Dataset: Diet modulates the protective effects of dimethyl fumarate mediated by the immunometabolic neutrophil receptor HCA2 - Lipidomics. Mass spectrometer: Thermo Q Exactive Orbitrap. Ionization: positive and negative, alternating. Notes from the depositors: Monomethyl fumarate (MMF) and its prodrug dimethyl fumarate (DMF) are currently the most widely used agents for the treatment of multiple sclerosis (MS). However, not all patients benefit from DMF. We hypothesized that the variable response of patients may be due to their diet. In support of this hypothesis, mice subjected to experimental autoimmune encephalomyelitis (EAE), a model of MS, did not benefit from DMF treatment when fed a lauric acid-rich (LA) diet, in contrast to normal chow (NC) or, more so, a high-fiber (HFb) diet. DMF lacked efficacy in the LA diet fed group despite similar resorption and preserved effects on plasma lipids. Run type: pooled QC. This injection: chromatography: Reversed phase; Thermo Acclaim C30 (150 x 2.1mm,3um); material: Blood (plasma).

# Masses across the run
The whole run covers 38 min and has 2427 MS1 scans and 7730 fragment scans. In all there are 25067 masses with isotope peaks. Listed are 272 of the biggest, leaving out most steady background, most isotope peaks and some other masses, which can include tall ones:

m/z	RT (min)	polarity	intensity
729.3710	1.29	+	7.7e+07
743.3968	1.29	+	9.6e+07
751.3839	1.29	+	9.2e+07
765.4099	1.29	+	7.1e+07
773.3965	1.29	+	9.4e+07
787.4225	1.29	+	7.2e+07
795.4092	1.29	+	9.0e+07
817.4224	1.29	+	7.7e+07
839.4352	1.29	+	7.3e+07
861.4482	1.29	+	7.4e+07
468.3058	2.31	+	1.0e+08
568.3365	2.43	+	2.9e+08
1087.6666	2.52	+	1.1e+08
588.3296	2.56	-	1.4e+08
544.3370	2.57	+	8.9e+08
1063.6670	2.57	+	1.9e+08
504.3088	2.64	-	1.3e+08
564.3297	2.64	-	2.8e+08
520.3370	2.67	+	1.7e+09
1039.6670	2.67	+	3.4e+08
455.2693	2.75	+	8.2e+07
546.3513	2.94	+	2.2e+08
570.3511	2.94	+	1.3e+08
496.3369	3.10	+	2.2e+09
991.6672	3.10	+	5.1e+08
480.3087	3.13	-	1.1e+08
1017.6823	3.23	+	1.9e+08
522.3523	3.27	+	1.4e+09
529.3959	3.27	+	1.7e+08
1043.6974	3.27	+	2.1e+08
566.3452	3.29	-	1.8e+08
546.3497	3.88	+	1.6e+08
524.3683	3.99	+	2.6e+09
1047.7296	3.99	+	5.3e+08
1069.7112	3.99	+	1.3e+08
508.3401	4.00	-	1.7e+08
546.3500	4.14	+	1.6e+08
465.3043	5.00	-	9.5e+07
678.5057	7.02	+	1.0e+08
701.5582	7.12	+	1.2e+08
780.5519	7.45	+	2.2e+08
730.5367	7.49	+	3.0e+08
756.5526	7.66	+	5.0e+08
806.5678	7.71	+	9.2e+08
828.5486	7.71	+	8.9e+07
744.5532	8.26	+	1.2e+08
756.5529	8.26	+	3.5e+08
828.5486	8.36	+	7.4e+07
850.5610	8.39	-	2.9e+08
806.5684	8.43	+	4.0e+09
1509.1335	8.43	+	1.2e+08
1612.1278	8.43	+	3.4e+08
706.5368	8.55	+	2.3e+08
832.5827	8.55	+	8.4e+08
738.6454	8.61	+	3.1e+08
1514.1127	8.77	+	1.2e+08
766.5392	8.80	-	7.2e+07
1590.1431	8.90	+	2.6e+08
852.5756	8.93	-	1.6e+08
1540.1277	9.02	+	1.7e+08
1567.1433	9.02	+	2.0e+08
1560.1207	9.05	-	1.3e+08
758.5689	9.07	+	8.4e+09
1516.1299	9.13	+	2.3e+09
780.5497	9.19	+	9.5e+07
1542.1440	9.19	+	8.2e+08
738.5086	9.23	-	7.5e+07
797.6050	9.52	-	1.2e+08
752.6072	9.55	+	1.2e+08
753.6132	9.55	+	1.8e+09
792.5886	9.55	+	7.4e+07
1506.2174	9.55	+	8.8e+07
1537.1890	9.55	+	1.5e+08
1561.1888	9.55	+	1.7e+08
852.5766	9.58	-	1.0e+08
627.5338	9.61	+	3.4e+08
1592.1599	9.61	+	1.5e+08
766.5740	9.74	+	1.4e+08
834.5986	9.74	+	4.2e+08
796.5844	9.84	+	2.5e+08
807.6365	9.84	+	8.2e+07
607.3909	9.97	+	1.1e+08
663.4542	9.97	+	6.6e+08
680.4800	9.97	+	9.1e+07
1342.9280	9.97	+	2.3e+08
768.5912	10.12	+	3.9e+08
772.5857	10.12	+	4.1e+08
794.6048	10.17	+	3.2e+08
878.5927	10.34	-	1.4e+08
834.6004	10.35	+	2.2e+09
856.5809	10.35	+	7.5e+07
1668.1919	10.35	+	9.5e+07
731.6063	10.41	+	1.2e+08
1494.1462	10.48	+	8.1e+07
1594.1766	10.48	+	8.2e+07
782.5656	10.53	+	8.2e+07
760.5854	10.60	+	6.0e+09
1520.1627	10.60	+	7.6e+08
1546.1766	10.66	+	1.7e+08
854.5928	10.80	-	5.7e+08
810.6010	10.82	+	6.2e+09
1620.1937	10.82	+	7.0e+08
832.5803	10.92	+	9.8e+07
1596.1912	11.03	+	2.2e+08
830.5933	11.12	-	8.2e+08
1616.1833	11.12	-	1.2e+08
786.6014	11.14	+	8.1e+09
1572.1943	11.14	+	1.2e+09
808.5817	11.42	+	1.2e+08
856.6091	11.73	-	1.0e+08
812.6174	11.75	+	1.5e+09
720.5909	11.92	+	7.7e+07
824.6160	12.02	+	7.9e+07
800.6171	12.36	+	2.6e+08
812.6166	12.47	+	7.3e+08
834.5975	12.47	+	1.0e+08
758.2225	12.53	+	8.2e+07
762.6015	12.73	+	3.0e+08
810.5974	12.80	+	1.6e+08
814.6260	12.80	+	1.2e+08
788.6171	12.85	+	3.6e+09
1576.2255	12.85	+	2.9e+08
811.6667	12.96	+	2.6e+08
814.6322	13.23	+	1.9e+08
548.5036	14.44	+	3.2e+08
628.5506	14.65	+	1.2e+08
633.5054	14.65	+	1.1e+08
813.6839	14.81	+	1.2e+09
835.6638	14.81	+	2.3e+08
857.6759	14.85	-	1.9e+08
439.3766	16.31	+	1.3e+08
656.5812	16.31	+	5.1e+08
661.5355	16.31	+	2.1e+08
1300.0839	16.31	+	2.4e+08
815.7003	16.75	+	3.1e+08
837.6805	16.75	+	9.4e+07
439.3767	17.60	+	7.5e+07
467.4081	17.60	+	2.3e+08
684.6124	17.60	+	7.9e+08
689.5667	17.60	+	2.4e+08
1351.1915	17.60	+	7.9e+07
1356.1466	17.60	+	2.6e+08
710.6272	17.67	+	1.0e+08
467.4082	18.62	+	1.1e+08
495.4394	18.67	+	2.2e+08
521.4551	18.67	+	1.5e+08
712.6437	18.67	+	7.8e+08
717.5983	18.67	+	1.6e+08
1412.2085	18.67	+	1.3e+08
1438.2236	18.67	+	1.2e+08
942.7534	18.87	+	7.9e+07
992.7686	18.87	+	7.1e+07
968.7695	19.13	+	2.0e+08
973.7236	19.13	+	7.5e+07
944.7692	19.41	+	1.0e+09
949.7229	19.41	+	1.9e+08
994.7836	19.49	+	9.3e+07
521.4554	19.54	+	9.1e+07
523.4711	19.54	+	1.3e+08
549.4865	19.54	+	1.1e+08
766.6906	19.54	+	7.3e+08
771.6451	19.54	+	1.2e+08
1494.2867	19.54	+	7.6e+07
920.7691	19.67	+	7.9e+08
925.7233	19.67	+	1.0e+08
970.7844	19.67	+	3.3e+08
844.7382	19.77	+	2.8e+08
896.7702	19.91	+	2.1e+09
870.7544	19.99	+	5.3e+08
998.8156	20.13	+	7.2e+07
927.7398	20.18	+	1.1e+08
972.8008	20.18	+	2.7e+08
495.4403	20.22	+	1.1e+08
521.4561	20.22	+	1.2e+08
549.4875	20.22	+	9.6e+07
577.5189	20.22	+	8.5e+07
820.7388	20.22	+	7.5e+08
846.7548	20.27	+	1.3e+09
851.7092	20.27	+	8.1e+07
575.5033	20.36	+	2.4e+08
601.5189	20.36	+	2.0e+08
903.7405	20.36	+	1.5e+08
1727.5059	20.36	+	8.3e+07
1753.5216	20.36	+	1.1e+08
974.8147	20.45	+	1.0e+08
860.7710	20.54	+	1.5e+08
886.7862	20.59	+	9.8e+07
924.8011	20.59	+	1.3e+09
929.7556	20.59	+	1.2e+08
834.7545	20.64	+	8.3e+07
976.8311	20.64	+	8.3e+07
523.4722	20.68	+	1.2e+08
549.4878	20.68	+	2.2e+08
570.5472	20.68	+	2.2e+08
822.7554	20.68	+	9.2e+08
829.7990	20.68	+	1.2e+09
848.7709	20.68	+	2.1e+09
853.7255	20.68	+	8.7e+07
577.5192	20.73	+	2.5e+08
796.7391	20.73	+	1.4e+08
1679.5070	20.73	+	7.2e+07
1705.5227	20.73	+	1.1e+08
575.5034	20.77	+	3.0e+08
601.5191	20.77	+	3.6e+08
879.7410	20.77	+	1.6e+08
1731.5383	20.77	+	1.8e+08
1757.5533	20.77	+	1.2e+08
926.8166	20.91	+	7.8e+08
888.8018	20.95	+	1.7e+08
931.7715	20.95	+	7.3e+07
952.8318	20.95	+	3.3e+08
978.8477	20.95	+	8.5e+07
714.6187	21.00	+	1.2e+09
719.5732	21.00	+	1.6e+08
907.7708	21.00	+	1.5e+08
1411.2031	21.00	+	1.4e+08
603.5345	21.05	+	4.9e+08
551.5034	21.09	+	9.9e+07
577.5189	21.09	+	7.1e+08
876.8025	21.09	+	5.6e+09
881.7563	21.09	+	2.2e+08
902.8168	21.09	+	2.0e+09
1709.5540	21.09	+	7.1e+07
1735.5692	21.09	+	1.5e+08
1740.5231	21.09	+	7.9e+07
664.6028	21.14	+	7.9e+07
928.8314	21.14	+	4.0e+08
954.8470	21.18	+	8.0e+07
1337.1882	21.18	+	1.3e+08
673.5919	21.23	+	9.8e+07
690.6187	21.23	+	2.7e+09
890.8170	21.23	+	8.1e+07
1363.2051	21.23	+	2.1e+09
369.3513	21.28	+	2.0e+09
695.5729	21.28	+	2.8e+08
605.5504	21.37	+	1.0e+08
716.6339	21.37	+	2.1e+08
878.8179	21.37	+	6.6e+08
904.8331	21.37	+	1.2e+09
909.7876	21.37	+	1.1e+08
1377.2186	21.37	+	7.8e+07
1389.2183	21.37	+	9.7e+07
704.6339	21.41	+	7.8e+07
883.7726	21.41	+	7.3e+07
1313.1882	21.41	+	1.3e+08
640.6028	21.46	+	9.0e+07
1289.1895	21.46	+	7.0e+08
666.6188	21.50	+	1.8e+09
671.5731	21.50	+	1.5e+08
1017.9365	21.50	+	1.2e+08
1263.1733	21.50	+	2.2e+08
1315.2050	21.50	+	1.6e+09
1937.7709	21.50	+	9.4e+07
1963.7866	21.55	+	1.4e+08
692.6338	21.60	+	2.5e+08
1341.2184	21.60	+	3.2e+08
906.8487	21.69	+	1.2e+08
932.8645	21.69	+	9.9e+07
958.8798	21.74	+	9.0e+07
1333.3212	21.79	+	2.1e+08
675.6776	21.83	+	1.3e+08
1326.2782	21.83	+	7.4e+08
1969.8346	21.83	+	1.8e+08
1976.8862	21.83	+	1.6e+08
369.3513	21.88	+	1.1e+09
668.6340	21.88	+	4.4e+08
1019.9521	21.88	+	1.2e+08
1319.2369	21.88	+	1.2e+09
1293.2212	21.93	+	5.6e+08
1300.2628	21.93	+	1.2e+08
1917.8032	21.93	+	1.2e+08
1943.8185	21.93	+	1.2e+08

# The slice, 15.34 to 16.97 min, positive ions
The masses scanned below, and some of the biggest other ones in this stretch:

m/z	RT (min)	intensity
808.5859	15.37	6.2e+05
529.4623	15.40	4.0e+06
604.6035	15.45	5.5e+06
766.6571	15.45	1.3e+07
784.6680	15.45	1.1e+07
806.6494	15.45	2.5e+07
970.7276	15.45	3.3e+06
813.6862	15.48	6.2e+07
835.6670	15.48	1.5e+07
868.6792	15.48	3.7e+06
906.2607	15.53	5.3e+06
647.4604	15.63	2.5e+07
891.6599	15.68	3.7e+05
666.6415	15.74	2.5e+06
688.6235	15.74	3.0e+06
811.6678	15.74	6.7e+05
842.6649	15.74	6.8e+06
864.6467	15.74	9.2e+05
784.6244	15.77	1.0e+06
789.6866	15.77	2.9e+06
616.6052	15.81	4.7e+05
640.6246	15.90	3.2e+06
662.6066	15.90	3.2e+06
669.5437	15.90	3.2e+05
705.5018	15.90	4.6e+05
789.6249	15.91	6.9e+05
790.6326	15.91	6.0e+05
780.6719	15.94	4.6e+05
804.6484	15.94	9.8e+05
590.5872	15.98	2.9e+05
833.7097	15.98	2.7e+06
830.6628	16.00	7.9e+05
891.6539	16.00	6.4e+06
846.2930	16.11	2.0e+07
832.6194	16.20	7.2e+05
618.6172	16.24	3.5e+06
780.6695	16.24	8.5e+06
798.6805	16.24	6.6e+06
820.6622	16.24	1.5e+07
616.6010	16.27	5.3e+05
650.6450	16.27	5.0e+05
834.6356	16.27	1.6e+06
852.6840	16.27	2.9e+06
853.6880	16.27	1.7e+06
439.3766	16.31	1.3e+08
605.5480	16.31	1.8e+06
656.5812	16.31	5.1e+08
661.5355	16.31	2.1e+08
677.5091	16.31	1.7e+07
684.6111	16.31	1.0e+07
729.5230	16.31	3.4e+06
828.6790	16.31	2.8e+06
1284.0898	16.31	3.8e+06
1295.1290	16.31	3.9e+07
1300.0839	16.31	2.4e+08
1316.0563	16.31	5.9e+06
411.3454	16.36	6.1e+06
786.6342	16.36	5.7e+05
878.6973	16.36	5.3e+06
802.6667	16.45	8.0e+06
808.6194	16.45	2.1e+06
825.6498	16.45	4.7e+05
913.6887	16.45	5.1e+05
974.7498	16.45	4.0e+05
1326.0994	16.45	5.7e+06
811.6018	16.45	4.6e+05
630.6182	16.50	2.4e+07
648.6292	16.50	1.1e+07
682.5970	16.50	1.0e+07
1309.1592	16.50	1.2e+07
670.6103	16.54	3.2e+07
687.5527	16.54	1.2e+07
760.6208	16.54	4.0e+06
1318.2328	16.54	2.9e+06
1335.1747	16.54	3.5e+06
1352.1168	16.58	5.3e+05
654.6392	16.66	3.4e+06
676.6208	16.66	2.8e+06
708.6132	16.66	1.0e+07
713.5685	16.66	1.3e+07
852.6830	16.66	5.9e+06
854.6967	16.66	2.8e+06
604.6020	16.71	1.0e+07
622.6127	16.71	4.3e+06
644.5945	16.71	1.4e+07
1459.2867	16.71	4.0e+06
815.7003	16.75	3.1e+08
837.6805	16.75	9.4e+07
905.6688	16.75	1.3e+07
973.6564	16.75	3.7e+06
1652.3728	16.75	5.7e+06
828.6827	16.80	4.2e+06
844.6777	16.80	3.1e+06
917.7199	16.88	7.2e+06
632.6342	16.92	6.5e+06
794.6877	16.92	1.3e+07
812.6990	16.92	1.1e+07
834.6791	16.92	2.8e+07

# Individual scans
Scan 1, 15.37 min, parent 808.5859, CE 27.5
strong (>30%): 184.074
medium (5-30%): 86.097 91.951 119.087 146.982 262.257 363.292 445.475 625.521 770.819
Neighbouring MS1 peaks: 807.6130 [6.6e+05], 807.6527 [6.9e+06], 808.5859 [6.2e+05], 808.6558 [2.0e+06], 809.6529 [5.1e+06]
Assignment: Ion C46H83NO8P+, likely [M+H]+ of C46H82NO8P; structure open. Confidence 0.96.
Annotated peaks:
445.475: C32H61+
363.292: C23H39O3+
184.074: C5H15NO4P+
119.087: C9H11+
86.097: C5H12N+

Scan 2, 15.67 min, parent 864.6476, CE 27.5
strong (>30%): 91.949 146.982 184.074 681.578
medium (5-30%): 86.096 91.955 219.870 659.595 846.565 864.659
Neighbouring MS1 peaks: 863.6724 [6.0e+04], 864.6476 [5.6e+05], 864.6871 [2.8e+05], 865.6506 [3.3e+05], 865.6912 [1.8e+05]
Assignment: The ion is C48H92NNaO8P+. This ion alone may not settle the call. Confidence 0.97.
Annotated peaks:
146.982: C2H5NaO4P+
86.096: C5H12N+

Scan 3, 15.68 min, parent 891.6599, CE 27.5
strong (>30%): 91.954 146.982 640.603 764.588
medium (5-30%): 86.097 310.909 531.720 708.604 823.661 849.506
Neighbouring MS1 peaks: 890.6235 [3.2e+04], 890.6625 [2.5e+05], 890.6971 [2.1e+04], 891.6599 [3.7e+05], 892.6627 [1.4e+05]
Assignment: Low-mass fragments fit 86.097 C5H12N+. Often a marker: 86.097 (leucine or isoleucine immonium); isomers are possible.

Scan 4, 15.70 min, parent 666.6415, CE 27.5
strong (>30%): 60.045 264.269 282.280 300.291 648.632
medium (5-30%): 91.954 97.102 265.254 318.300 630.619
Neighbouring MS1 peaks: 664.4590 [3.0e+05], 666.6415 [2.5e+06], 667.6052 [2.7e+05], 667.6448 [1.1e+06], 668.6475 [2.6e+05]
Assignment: Ion C42H84NO4+, likely [M+H]+ of C42H83NO4; structure open. Confidence 0.96. Class: Sphingolipids.
Annotated peaks:
648.632: C42H82NO3+ loss of H2O
630.619: C42H80NO2+ loss of 2 H2O
318.300: C18H40NO3+
300.291: C18H38NO2+
282.280: C18H36NO+
265.254: C18H33O+
264.269: C18H34N+
97.102: C7H13+
60.045: C2H6NO+

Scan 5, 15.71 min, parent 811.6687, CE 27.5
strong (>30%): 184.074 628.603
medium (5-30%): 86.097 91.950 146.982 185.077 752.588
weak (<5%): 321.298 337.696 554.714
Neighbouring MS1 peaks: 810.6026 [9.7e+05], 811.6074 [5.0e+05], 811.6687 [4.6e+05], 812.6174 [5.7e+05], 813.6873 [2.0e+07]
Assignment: The ion is C45H93N2NaO6P+. Confidence 0.94. Class: Sphingolipids. This ion alone may not settle the call.
Annotated peaks:
146.982: C2H5NaO4P+
86.097: C5H12N+

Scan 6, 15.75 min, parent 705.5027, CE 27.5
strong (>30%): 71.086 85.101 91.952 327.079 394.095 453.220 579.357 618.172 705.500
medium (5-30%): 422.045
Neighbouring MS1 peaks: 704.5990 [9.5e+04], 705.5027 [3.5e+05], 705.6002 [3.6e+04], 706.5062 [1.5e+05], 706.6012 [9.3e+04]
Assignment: Low-mass fragments fit 85.101 C6H13+, 71.086 C5H11+.

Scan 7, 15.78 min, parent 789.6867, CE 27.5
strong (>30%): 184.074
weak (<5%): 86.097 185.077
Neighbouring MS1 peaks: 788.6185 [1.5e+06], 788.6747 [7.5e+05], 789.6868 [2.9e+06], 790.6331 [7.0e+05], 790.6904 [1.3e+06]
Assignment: [M+H]+ of SM 40:0;O2, C45H93N2O6P (rule-based lipid annotation).
Annotated peaks:
184.074: C5H15NO4P+

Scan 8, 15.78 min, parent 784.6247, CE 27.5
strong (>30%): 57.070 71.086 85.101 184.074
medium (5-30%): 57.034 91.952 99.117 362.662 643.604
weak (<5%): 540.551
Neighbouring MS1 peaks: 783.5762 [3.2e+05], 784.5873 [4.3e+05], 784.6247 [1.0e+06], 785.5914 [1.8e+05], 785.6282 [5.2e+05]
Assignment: The ion is best explained as C45H87NO7P+.
Annotated peaks:
643.604: C43H79O3+ loss of C2H8NO4P
540.551: C38H70N+
184.074: C5H15NO4P+
99.117: C7H15+
85.101: C6H13+
71.086: C5H11+
57.070: C4H9+
57.034: C3H5O+

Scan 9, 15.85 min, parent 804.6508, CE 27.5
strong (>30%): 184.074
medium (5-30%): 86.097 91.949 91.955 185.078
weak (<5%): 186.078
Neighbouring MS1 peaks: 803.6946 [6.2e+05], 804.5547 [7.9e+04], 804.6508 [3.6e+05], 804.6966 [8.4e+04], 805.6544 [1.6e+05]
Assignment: phosphatidylcholine; PC 37:0; C45H90NO8P; [M+H]+.
Annotated peaks:
184.074: C5H15NO4P+
86.097: C5H12N+

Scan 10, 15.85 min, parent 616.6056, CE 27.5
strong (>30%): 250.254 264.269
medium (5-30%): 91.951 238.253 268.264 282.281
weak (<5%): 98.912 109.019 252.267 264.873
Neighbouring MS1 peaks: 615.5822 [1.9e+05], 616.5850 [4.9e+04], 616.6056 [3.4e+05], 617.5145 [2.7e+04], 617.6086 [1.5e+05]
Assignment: Cer 41:2;O2, C41H79NO3, [M+H-H2O]+; ceramide by its class-specific fragments.
Annotated peaks:
282.281: C18H36NO+
268.264: C17H34NO+
264.269: C18H34N+
250.254: C17H32N+
238.253: C16H32N+

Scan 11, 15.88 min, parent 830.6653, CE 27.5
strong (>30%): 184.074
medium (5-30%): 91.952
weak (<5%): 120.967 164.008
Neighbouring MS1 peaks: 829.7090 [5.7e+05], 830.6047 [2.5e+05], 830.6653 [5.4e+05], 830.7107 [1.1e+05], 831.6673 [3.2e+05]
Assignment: phosphatidylcholine; PC 39:1; C47H92NO8P; [M+H]+.
Annotated peaks:
184.074: C5H15NO4P+

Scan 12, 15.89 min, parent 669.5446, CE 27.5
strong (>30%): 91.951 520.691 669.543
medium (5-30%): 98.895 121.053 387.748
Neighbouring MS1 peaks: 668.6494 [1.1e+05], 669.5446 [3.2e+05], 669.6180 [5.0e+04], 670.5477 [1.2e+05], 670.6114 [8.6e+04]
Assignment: Likely inorganic or metal-containing ion. Confidence 0.65.

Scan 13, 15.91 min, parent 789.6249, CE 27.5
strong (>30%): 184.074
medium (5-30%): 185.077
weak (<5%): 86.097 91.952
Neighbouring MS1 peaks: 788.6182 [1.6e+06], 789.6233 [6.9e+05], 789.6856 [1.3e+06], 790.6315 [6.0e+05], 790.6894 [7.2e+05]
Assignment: Tentatively the lipid PC 36:1 (C44H86NO8P, [M+H]+). What was isolated is the M+1 isotope of that ion. Confidence 0.57. The spectrum may be mixed.

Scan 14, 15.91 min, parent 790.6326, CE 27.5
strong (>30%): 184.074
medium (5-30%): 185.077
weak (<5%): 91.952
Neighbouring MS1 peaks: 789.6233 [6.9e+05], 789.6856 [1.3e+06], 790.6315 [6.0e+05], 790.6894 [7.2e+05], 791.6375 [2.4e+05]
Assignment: The ion is C44H89NO8P+. Confidence 1.00.
Annotated peaks:
184.074: C5H15NO4P+

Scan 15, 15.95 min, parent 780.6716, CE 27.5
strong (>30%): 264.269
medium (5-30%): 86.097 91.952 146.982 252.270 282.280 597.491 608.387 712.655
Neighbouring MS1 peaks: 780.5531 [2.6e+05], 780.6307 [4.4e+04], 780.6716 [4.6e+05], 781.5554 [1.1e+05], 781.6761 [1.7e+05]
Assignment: Ion C47H90NO7+, likely [M+H-H2O]+ of C47H91NO8; structure open. Confidence 0.95.
Annotated peaks:
282.280: C18H36NO+
264.269: C18H34N+
252.270: C17H34N+
86.097: C5H12N+

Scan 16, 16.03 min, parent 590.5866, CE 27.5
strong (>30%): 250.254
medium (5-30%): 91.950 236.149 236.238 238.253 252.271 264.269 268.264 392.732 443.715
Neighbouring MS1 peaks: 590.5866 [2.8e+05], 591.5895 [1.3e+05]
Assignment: Ion C39H76NO2+, likely [M+H-H2O]+ of C39H77NO3; structure open. Confidence 0.96. Class: Sphingolipids.
Annotated peaks:
268.264: C17H34NO+
264.269: C18H34N+
252.271: C17H34N+
250.254: C17H32N+
238.253: C16H32N+
236.238: C16H30N+

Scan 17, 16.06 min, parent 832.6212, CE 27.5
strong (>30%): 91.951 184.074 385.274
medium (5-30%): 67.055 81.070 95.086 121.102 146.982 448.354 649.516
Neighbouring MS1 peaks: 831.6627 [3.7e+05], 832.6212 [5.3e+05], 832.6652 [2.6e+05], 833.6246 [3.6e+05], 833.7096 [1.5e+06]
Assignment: The ion is C49H87NO7P+. Confidence 0.91. Class: Glycerophospholipids.
Annotated peaks:
649.516: C36H74O7P+ loss of C13H13N
448.354: C24H51NO4P+
184.074: C5H15NO4P+
121.102: C9H13+
95.086: C7H11+
81.070: C6H9+
67.055: C5H7+

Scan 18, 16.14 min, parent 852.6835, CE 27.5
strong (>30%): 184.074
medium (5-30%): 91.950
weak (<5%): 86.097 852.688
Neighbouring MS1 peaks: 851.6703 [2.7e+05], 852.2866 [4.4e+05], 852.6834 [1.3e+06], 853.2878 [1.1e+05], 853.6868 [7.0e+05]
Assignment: Likely the lipid PC O-42:4 (C50H94NO7P, [M+H]+). Confidence 0.89.
Annotated peaks:
852.688: C50H95NO7P+ (precursor)
184.074: C5H15NO4P+
86.097: C5H12N+

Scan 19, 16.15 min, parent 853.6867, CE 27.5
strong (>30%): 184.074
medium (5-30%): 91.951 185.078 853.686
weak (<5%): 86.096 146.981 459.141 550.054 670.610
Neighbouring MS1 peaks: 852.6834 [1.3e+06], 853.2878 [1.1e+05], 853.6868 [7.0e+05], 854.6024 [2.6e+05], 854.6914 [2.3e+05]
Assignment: Likely the lipid PC O-42:4 (C50H94NO7P, [M+H]+). What was isolated is the M+1 isotope of that ion. Confidence 0.83.

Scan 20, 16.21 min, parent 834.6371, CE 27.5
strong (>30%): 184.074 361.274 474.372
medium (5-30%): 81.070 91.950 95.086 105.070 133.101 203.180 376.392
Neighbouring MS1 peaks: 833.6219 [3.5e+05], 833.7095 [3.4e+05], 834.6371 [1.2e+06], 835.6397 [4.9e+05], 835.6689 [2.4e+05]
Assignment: The ion is C49H89NO7P+. Confidence 0.93. Class: Glycerophospholipids.
Annotated peaks:
474.372: C26H53NO4P+
361.274: C23H37O3+
203.180: C15H23+
184.074: C5H15NO4P+
133.101: C10H13+
105.070: C8H9+
95.086: C7H11+
81.070: C6H9+

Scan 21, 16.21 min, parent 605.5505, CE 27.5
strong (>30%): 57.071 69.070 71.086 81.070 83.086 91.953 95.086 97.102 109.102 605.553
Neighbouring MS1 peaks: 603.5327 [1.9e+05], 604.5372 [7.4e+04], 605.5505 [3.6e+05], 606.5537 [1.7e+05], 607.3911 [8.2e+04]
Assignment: Best ion formula, uncertain: C39H73O4+. Confidence 0.83.
Annotated peaks:
605.553: C39H73O4+ (precursor)
109.102: C8H13+
97.102: C7H13+
95.086: C7H11+
83.086: C6H11+
81.070: C6H9+
71.086: C5H11+
69.070: C5H9+
57.071: C4H9+

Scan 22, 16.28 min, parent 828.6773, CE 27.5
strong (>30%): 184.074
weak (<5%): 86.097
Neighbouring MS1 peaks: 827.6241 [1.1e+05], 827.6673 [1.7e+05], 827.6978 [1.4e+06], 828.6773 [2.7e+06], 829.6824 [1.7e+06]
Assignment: Ion C48H95NO7P+, likely [M+H]+ of C48H94NO7P; structure open. Confidence 0.85.
Annotated peaks:
184.074: C5H15NO4P+

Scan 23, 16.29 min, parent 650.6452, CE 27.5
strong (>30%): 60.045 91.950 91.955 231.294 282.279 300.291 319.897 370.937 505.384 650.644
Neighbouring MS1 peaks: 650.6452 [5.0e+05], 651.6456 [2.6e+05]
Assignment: Best ion formula, uncertain: C42H84NO3+. Much of the strong signal is not assigned to this ion.

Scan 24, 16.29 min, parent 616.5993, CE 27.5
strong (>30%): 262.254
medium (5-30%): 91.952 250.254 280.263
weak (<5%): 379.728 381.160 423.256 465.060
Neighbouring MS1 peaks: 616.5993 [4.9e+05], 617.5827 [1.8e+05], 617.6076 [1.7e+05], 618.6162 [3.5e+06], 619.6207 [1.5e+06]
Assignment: Tentatively the lipid Cer 41:2;O2 (C41H79NO3, [M+H-H2O]+). Confidence 0.55.
Annotated peaks:
280.263: C18H34NO+
262.254: C18H32N+
250.254: C17H32N+

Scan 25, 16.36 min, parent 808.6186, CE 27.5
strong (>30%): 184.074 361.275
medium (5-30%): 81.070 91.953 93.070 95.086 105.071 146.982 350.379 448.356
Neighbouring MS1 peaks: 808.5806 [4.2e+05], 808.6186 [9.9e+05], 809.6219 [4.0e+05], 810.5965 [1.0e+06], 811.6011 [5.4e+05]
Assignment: Likely the lipid PE O-42:5 (C47H86NO7P, [M+H]+). Confidence 0.89.
Annotated peaks:
448.356: C24H51NO4P+
361.275: C23H37O3+
350.379: C24H48N+
184.074: C5H15NO4P+
105.071: C8H9+
95.086: C7H11+
93.070: C7H9+
81.070: C6H9+

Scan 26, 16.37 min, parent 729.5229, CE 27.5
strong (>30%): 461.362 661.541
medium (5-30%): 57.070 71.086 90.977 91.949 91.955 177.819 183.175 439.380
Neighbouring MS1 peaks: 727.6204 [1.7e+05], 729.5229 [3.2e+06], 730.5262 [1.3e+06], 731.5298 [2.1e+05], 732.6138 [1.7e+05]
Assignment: Low-mass fragments fit 71.086 C5H11+, 57.070 C4H9+.

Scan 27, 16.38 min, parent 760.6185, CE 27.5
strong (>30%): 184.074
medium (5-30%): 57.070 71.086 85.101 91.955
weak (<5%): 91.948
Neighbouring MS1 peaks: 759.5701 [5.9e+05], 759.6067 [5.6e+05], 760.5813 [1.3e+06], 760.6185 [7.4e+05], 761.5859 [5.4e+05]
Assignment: Likely the lipid PC O-35:1 (C43H86NO7P, [M+H]+). Confidence 0.89. The spectrum may be mixed.
Annotated peaks:
184.074: C5H15NO4P+
85.101: C6H13+
71.086: C5H11+
57.070: C4H9+

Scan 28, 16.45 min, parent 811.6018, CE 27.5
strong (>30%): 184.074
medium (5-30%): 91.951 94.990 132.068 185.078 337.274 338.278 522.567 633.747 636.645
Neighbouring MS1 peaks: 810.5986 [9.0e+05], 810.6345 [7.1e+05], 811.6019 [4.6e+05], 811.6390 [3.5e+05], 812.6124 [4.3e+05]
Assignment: [M+H]+ of PC 38:4, C46H84NO8P. What was isolated is the M+1 isotope of that ion. Confidence 0.90.

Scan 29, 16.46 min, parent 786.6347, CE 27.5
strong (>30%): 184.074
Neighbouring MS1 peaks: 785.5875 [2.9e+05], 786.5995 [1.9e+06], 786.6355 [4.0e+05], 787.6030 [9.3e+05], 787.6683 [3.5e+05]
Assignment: Ion C45H89NO7P+, likely [M+H]+ of C45H88NO7P; structure open. Confidence 0.90. Class: Glycerophospholipids. The spectrum may be mixed.
Annotated peaks:
184.074: C5H15NO4P+

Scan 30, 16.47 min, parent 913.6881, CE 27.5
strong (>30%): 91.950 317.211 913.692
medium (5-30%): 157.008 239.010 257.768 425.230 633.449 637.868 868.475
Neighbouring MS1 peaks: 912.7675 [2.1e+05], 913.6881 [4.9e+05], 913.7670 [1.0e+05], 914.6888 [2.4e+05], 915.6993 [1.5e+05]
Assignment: Best ion formula, uncertain: C57H94NaO7+. A better scan would help confirm this.

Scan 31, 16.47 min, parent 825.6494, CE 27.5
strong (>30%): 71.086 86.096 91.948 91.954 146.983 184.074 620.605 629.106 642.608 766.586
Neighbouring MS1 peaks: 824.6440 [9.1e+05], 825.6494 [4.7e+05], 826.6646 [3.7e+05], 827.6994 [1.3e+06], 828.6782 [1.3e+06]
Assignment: Tentatively the lipid PE O-42:5 (C47H86NO7P, [M+NH4]+). This ion alone may not settle the call. Confidence 0.53.
Annotated peaks:
184.074: C5H15NO4P+
86.096: C5H12N+
71.086: C5H11+

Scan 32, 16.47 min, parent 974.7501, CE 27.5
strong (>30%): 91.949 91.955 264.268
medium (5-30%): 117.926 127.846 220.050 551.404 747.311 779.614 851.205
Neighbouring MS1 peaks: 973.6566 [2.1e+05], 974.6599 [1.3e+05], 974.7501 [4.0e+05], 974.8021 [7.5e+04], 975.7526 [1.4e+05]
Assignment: Ion C54H104NO13+, likely [M+H]+ of C54H103NO13; structure open. Much of the strong signal is not assigned to this ion.

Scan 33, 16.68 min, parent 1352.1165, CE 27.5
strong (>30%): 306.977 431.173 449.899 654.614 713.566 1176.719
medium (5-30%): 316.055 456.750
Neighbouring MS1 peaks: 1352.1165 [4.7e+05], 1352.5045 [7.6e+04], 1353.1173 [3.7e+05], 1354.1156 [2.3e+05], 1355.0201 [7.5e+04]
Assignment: Best ion formula, uncertain: C82H152NaO12+. This ion alone may not settle the call. Much of the strong signal is not assigned to this ion.

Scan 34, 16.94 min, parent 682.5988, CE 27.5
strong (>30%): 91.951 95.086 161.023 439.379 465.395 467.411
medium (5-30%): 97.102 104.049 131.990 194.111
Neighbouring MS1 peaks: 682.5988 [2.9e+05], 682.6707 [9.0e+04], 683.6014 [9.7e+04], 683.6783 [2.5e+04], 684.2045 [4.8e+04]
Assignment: Best ion formula, uncertain: C41H80NO6+. Confidence 0.74.
Annotated peaks:
467.411: C29H55O4+
465.395: C29H53O4+
439.379: C27H51O4+
161.023: C9H5O3+
97.102: C7H13+
95.086: C7H11+

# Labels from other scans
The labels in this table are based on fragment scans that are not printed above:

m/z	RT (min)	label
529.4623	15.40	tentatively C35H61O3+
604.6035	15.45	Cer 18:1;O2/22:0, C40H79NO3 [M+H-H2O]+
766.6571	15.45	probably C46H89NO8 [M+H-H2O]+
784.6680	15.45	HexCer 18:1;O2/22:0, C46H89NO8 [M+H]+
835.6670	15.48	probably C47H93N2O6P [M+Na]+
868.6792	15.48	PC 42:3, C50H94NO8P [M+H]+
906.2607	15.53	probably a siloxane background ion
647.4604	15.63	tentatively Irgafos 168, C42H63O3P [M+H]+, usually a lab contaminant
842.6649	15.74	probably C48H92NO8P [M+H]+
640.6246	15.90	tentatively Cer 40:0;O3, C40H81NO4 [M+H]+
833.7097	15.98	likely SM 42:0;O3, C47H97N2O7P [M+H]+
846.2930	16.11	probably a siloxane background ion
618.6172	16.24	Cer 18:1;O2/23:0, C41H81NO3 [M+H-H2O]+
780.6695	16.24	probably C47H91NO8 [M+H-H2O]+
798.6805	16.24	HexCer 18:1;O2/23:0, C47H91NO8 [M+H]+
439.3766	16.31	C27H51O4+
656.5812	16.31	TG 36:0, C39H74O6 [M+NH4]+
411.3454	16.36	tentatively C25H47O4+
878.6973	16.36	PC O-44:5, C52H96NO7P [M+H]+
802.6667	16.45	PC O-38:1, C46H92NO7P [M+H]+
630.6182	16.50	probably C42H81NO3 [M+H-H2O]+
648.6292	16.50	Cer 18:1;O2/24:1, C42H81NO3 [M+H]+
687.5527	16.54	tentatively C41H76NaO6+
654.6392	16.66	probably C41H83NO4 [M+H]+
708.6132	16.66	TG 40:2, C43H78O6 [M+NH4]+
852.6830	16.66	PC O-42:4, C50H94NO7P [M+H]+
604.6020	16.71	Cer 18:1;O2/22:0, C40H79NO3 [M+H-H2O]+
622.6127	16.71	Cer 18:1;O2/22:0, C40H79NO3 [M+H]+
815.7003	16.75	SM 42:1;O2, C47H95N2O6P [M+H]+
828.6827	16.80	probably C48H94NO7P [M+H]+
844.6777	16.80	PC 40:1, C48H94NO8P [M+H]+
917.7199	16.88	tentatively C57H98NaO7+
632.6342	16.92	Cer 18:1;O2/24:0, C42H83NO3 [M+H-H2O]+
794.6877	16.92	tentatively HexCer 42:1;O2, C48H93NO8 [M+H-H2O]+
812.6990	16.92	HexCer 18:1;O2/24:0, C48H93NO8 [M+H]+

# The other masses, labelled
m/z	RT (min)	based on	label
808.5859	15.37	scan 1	probably C46H82NO8P [M+H]+
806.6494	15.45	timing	probably [M+Na]+ of the molecule that gives 784.6680 (HexCer 18:1;O2/22:0)
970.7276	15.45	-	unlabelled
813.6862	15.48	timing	probably [M+H]+ of the molecule that gives 835.6670 (C47H93N2O6P)
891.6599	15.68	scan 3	unlabelled
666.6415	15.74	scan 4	probably C42H83NO4 [M+H]+
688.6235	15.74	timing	probably [M+Na]+ of the molecule that gives 666.6415 (C42H83NO4)
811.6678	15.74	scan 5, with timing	probably [M+Na]+ of the molecule that gives 789.6866 (SM 40:0;O2)
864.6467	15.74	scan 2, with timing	probably [M+Na]+ of the molecule that gives 842.6649 (C48H92NO8P)
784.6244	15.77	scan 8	C45H87NO7P+
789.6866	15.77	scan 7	SM 40:0;O2, C45H93N2O6P [M+H]+
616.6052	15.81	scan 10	Cer 41:2;O2, C41H79NO3 [M+H-H2O]+
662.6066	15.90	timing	probably [M+Na]+ of the molecule that gives 640.6246 (tentatively Cer 40:0;O3)
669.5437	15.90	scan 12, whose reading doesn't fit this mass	unlabelled
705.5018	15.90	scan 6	unlabelled
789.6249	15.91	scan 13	perhaps an isotope peak of C44H87NO8P+
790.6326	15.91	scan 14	C44H89NO8P+
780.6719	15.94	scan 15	probably C47H91NO8 [M+H-H2O]+
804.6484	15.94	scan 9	PC 37:0, C45H90NO8P [M+H]+
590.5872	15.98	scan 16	probably C39H77NO3 [M+H-H2O]+
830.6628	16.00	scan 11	PC 39:1, C47H92NO8P [M+H]+
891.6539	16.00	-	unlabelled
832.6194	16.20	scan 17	C49H87NO7P+
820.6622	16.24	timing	probably [M+Na]+ of the molecule that gives 798.6805 (HexCer 18:1;O2/23:0)
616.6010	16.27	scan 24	tentatively Cer 41:2;O2, C41H79NO3 [M+H-H2O]+
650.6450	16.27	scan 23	tentatively C42H84NO3+ (the spectrum may be mixed)
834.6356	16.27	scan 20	C49H89NO7P+
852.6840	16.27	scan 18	likely PC O-42:4, C50H94NO7P [M+H]+
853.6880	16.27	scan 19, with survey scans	probably an isotope peak of 852.6840
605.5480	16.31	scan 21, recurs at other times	tentatively C39H73O4+ (perhaps background, or a peak's tail)
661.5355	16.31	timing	probably [M+Na]+ of the molecule that gives 656.5812 (TG 36:0)
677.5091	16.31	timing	probably [M+K]+ of the molecule that gives 656.5812 (TG 36:0)
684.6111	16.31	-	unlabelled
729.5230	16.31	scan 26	unlabelled
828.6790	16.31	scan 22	probably C48H94NO7P [M+H]+
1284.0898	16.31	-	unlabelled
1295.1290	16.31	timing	probably [2M+NH4]+ of the molecule that gives 656.5812 (TG 36:0)
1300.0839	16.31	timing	probably [2M+Na]+ of the molecule that gives 656.5812 (TG 36:0)
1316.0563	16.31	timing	probably [2M+K]+ of the molecule that gives 656.5812 (TG 36:0)
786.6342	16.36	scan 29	probably C45H88NO7P [M+H]+ (the spectrum may be mixed)
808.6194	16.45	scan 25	likely PE O-42:5, C47H86NO7P [M+H]+
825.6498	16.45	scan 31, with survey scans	probably an isotope peak of 824.6458, and not the ion that its scan alone suggests
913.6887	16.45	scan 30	tentatively C57H94NaO7+
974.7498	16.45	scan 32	probably C54H103NO13 [M+H]+ (the spectrum may be mixed)
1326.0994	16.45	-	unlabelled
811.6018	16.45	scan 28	perhaps an isotope peak of C46H85NO8P+
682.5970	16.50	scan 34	tentatively C41H80NO6+
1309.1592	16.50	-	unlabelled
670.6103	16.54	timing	probably [M+Na]+ of the molecule that gives 648.6292 (Cer 18:1;O2/24:1)
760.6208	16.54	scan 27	likely PC O-35:1, C43H86NO7P [M+H]+ (the spectrum may be mixed)
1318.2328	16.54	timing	probably [2M+Na]+ of the molecule that gives 648.6292 (Cer 18:1;O2/24:1)
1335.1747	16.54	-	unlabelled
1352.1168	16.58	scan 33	tentatively C82H152NaO12+ (the spectrum may be mixed)
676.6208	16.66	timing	probably [M+Na]+ of the molecule that gives 654.6392 (C41H83NO4)
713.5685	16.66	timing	probably [M+Na]+ of the molecule that gives 708.6132 (TG 40:2)
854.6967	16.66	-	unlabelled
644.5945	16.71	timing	probably [M+Na]+ of the molecule that gives 622.6127 (Cer 18:1;O2/22:0)
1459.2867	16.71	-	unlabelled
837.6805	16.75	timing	probably [M+Na]+ of the molecule that gives 815.7003 (SM 42:1;O2)
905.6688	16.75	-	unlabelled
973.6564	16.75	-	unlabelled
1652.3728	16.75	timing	probably [2M+Na]+ of the molecule that gives 815.7003 (SM 42:1;O2)
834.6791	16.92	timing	probably [M+Na]+ of the molecule that gives 812.6990 (HexCer 18:1;O2/24:0)

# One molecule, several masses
- At 15.45 min, 2 masses probably come from one molecule, HexCer 18:1;O2/22:0 (C46H89NO8): 784.6680 [M+H]+ and 806.6494 [M+Na]+.
- At 15.48 min, 2 masses probably come from one molecule, C47H93N2O6P: 835.6670 [M+Na]+ and 813.6862 [M+H]+.
- At 15.74 min, 2 masses probably come from one molecule, C42H83NO4: 666.6415 [M+H]+ and 688.6235 [M+Na]+.
- At 15.74 min, 2 masses probably come from one molecule, C48H92NO8P: 842.6649 [M+H]+ and 864.6467 [M+Na]+.
- At 15.77 min, 2 masses probably come from one molecule, SM 40:0;O2 (C45H93N2O6P): 789.6866 [M+H]+ and 811.6678 [M+Na]+.
- At 15.90 min, 2 masses probably come from one molecule, tentatively Cer 40:0;O3 (C40H81NO4): 640.6246 [M+H]+ and 662.6066 [M+Na]+.
- At 16.24 min, 2 masses probably come from one molecule, HexCer 18:1;O2/23:0 (C47H91NO8): 798.6805 [M+H]+ and 820.6622 [M+Na]+.
- At 16.31 min, 6 masses probably come from one molecule, TG 36:0 (C39H74O6): 656.5812 [M+NH4]+, 661.5355 [M+Na]+, 677.5091 [M+K]+, 1300.0839 [2M+Na]+, 1295.1290 [2M+NH4]+ and 1316.0563 [2M+K]+.
- At 16.50 min, 3 masses probably come from one molecule, Cer 18:1;O2/24:1 (C42H81NO3): 648.6292 [M+H]+, 670.6103 [M+Na]+ and 1318.2328 [2M+Na]+.
- At 16.66 min, 2 masses probably come from one molecule, TG 40:2 (C43H78O6): 708.6132 [M+NH4]+ and 713.5685 [M+Na]+.
- At 16.66 min, 2 masses probably come from one molecule, C41H83NO4: 654.6392 [M+H]+ and 676.6208 [M+Na]+.
- At 16.71 min, 2 masses probably come from one molecule, Cer 18:1;O2/22:0 (C40H79NO3): 622.6127 [M+H]+ and 644.5945 [M+Na]+.
- At 16.75 min, 3 masses probably come from one molecule, SM 42:1;O2 (C47H95N2O6P): 815.7003 [M+H]+, 837.6805 [M+Na]+ and 1652.3728 [2M+Na]+.
- At 16.92 min, 2 masses probably come from one molecule, HexCer 18:1;O2/24:0 (C48H93NO8): 812.6990 [M+H]+ and 834.6791 [M+Na]+.